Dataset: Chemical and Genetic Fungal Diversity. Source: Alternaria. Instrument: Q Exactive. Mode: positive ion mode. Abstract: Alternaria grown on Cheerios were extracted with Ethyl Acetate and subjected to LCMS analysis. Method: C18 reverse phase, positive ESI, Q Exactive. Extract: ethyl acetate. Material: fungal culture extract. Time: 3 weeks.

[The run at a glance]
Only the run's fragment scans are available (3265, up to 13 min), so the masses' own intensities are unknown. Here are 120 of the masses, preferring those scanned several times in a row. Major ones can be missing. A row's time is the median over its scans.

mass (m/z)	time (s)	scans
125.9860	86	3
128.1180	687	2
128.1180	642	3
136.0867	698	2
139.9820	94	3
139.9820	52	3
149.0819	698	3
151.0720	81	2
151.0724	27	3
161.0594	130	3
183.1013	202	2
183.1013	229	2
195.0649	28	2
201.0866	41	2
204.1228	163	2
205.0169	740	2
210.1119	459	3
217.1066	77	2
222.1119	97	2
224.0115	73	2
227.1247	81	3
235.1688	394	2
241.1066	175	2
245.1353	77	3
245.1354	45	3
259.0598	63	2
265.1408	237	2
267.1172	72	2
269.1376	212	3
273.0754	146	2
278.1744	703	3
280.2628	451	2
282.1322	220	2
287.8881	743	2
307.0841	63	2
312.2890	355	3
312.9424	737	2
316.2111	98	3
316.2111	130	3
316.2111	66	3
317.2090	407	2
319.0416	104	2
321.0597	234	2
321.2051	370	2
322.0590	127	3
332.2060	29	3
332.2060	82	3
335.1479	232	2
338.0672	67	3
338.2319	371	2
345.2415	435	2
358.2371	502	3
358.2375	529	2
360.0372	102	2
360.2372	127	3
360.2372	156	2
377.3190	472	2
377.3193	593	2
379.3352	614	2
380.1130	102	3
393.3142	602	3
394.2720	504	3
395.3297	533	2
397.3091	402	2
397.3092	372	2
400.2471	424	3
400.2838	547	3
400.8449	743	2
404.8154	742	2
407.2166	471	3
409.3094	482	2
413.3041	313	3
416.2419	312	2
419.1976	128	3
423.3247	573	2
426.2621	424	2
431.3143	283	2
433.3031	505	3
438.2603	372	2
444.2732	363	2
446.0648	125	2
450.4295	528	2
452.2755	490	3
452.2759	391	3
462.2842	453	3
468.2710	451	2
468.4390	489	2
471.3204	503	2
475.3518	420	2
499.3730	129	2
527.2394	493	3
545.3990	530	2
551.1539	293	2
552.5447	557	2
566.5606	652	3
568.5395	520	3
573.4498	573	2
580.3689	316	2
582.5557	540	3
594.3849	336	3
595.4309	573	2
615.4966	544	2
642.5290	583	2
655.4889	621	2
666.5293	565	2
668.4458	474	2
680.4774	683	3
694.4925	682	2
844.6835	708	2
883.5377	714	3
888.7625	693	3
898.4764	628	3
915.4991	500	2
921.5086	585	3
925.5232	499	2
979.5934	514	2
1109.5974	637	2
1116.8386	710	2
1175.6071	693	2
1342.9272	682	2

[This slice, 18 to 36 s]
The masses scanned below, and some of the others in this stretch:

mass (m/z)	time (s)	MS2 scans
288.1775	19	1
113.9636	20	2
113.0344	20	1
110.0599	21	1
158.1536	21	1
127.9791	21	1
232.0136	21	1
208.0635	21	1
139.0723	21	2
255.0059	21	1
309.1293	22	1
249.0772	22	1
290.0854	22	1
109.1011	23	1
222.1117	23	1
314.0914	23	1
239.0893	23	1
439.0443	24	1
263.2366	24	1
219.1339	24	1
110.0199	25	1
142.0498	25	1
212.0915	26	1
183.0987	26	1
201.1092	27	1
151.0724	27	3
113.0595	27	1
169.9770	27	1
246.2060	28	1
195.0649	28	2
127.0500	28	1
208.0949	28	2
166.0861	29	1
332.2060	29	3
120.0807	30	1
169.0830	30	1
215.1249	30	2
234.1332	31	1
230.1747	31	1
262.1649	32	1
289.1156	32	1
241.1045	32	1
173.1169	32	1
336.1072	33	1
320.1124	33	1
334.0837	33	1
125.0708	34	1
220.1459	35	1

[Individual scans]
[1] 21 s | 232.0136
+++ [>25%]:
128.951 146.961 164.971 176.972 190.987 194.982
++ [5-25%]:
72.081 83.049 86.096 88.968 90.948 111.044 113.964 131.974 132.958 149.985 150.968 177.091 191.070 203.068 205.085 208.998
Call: Reads as inorganic or metal-containing ion.

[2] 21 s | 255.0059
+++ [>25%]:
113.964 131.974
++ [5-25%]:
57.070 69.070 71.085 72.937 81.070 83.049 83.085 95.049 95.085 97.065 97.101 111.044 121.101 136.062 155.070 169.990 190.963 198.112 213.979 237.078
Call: Likely iron adduct ion: FeC8H11N2O4+.

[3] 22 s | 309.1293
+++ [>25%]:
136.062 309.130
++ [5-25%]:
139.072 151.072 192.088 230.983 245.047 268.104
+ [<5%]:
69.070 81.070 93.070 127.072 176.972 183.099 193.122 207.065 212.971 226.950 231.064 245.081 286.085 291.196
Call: C12H17N6O4+; most likely C12H16N6O4 as [M+H]+. No structure assigned. This scan alone may not settle the call.
Structure candidates for C12H16N6O4 [M+H]+, most likely first:
  0.22 NECA, CCNC(=O)C1OC(n2cnc3c(N)ncnc32)C(O)C1O
  0.78 not listed
Assigned peaks:
  m/z 69.070 C5H9+
  m/z 81.070 C6H9+
  m/z 93.070 C7H9+
  m/z 136.062 C5H6N5+
  m/z 183.099 C6H11N6O+
  m/z 192.088 C8H10N5O+
  m/z 268.104 C10H14N5O4+ (C2H3N lost)
  m/z 309.130 C12H17N6O4+ (precursor)

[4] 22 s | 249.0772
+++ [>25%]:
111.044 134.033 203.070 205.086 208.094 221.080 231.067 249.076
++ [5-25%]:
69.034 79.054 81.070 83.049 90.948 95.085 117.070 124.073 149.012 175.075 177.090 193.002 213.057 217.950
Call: The ion is C13H13O5+.
Assigned peaks:
  m/z 69.034 C4H5O+
  m/z 79.054 C6H7+
  m/z 81.070 C6H9+
  m/z 83.049 C5H7O+
  m/z 111.044 C6H7O2+
  m/z 117.070 C9H9+
  m/z 175.075 C11H11O2+ (C2H2O3 lost)
  m/z 177.090 C11H13O2+ (C2O3 lost)
  m/z 203.070 C12H11O3+ (CH2O2 lost)
  m/z 205.086 C12H13O3+ (CO2 lost)
  m/z 221.080 C12H13O4+ (CO lost)
  m/z 249.076 C13H13O5+ (precursor)

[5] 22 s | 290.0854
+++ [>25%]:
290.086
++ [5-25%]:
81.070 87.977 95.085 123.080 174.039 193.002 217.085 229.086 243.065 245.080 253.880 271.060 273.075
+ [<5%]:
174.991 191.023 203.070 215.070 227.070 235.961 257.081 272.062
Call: Reads as metal adduct ion.

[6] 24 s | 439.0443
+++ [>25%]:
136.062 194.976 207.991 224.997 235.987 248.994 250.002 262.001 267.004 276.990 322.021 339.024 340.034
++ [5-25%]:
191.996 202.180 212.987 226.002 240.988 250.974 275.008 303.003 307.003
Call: Mass differences fit C5H8O4 to 307.003. Low-mass fragments fit 136.062 C5H6N5+.

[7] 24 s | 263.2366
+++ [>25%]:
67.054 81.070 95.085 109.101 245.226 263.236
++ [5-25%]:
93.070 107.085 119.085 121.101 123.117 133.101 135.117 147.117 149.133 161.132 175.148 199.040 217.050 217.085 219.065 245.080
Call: The ion is C18H31O+. Class: Fatty Acyls.
Assigned peaks:
  m/z 67.054 C5H7+
  m/z 81.070 C6H9+
  m/z 93.070 C7H9+
  m/z 95.085 C7H11+
  m/z 107.085 C8H11+
  m/z 109.101 C8H13+
  m/z 119.085 C9H11+
  m/z 123.117 C9H15+
  m/z 133.101 C10H13+
  m/z 135.117 C10H15+
  m/z 147.117 C11H15+
  m/z 149.133 C11H17+
  m/z 161.132 C12H17+
  m/z 175.148 C13H19+ (C5H12O lost)
  m/z 245.226 C18H29+ (H2O lost)
  m/z 263.236 C18H31O+ (precursor)

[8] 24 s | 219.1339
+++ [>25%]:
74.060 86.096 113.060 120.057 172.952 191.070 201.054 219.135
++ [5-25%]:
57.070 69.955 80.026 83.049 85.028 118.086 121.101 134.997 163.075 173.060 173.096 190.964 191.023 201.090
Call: Ion formula probably C9H19N2O4+.

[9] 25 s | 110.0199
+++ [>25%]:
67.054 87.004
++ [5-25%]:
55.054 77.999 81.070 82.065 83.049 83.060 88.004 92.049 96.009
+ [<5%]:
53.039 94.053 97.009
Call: No confident match or formula.

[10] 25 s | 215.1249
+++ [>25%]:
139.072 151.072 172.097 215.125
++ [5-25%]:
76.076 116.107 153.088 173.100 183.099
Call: Tentatively 2-N,4-N-bis(methoxymethyl)-1,3,5-triazine-2,4,6-triamine, COCNc1nc(N)nc(NCOC)n1 (C7H14N6O2, [M+H]+). Class: Triazines.
Structure candidates for C7H14N6O2 [M+H]+, most likely first:
  0.67 2-N,4-N-bis(methoxymethyl)-1,3,5-triazine-2,4,6-triamine, COCNc1nc(N)nc(NCOC)n1
  0.10 2-N,2-N-bis(methoxymethyl)-1,3,5-triazine-2,4,6-triamine, COCN(COC)c1nc(N)nc(N)n1
  0.23 not listed
Assigned peaks:
  m/z 76.076 C3H10NO+
  m/z 183.099 C6H11N6O+ (CH4O lost)
  m/z 215.125 C7H15N6O2+ (precursor)

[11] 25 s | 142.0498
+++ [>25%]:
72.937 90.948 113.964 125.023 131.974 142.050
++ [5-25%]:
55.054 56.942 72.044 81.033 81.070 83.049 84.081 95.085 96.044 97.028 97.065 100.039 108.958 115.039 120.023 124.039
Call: The ion is C6H8NO3+. This scan alone may not settle the call.

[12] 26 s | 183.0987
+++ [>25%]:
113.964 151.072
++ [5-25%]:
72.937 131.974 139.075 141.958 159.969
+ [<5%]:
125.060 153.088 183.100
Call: Ion formula probably C6H11N6O+. Possibly formed in the source.

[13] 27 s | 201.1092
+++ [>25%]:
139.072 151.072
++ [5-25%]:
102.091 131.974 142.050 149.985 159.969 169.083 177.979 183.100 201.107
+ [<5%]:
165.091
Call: C6H13N6O2+; most likely C6H12N6O2 as [M+H]+. No structure assigned. This scan alone may not settle the call.
Structure candidates for C6H12N6O2 [M+H]+, most likely first:
  0.17 COCNc1nc(N)nc(NCO)n1
  0.83 not listed

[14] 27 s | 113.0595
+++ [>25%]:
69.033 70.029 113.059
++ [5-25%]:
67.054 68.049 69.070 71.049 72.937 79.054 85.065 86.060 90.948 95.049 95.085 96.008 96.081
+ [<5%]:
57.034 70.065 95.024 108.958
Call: The ion is C6H9O2+.

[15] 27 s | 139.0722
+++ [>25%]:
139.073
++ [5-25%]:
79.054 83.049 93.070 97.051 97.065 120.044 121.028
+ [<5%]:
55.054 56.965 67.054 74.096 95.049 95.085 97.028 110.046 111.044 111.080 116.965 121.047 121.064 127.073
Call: The ion is C4H7N6+. This scan alone may not settle the call.

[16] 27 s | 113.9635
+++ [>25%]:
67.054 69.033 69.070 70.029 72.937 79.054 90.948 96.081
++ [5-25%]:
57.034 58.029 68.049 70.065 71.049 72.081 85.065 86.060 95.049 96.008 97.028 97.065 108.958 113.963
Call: Unassigned.

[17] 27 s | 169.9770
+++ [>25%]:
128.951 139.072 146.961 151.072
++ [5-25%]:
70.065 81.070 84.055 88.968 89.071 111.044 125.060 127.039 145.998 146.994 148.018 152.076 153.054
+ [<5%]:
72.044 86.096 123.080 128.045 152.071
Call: Likely iron adduct ion: FeC4H6N2O2+. This scan alone may not settle the call.

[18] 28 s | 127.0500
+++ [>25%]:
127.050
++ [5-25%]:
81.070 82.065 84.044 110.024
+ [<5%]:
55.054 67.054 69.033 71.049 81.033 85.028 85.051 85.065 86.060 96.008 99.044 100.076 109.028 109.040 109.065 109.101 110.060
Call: C5H7N2O2+; most likely C5H6N2O2 as [M+H]+. No structure assigned.

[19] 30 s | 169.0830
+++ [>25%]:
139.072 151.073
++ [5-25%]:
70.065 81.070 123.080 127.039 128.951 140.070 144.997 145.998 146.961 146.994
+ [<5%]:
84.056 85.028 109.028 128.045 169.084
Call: Ion formula probably C5H9N6O+. Another ion of the same compound would help confirm this.
Assigned peaks:
  m/z 84.056 C3H6N3+ (C2H3N3O lost)
  m/z 169.084 C5H9N6O+ (precursor)

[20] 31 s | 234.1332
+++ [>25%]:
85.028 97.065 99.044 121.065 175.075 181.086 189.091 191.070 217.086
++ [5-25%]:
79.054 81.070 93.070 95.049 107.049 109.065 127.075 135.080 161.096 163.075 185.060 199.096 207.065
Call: C10H20NO5+; most likely C10H16O5 as [M+NH4]+. No structure assigned.
Assigned peaks:
  m/z 79.054 C6H7+
  m/z 81.070 C6H9+
  m/z 85.028 C4H5O2+
  m/z 93.070 C7H9+
  m/z 95.049 C6H7O+
  m/z 97.065 C6H9O+
  m/z 99.044 C5H7O2+
  m/z 107.049 C7H7O+
  m/z 109.065 C7H9O+
  m/z 121.065 C8H9O+
  m/z 127.075 C7H11O2+
  m/z 135.080 C9H11O+
  m/z 163.075 C10H11O2+
  m/z 181.086 C10H13O3+ (2 H2O + NH3 lost)
  m/z 199.096 C10H15O4+ (H2O + NH3 lost)

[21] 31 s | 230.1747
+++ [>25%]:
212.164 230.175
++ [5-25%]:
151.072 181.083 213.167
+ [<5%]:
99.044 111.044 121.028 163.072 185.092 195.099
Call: C12H24NO3+; most likely C12H23NO3 as [M+H]+. No structure assigned.
Assigned peaks:
  m/z 99.044 C5H7O2+
  m/z 111.044 C6H7O2+
  m/z 212.164 C12H22NO2+ (H2O lost)
  m/z 230.175 C12H24NO3+ (precursor)

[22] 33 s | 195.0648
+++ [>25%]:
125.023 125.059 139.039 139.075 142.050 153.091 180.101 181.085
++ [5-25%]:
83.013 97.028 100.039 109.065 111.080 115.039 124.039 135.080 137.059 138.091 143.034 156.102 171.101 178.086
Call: C10H11O4+; most likely C10H10O4 as [M+H]+. No structure assigned. Much of the strong signal is not assigned to this ion.

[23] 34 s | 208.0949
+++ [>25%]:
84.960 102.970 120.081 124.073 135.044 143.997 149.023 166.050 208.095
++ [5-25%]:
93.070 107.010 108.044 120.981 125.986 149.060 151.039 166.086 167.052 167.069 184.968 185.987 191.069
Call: Ion formula probably C9H15NNaO3+. This spectrum alone may not be enough to confirm it. Much of the strong signal is not assigned to this ion.

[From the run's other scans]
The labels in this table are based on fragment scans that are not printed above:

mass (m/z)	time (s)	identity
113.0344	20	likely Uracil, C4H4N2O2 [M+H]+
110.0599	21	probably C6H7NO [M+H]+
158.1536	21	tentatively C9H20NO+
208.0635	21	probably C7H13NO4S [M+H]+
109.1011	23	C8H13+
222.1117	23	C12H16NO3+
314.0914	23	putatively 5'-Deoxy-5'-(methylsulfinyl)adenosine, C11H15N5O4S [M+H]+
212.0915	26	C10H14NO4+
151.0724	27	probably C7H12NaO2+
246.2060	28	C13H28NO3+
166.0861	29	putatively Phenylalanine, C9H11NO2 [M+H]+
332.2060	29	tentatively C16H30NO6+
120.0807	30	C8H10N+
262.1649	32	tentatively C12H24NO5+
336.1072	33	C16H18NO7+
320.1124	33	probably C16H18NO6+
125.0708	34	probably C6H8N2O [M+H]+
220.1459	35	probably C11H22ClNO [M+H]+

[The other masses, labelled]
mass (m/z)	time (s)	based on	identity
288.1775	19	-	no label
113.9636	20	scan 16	no label
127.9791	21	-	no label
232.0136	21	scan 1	probably an inorganic or metal-containing ion
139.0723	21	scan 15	probably C4H7N6+
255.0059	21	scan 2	probably an iron adduct ion
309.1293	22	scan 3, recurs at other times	probably C12H16N6O4 [M+H]+ (perhaps background, or a peak's tail)
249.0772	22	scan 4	C13H13O5+
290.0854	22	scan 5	probably a metal adduct ion
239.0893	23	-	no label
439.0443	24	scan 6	no label
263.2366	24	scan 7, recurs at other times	C18H31O+ (perhaps background, or a peak's tail)
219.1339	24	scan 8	tentatively C9H19N2O4+
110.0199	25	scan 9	no label
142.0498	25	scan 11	probably C6H8NO3+
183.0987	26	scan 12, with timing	probably [M+H-H2O]+ of the molecule that gives 201.1092 (C6H12N6O2)
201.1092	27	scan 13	probably C6H12N6O2 [M+H]+
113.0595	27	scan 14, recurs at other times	probably C6H9O2+ (perhaps background, or a peak's tail)
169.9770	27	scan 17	probably an iron adduct ion
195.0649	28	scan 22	probably C10H10O4 [M+H]+ (the spectrum may be mixed)
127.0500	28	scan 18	probably C5H6N2O2 [M+H]+
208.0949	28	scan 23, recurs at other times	tentatively C9H15NNaO3+ (the spectrum may be mixed) (perhaps background, or a peak's tail)
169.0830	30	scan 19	tentatively C5H9N6O+
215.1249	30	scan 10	tentatively 2-N,4-N-bis(methoxymethyl)-1,3,5-triazine-2,4,6-triamine, C7H14N6O2 [M+H]+, usually a lab contaminant
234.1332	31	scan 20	probably C10H16O5 [M+NH4]+
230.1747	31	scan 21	probably C12H23NO3 [M+H]+
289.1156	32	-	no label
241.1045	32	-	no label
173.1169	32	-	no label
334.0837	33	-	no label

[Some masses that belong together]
- At 27 s, 2 masses probably come from one molecule, C6H12N6O2: 201.1092 [M+H]+ and 183.0987 [M+H-H2O]+.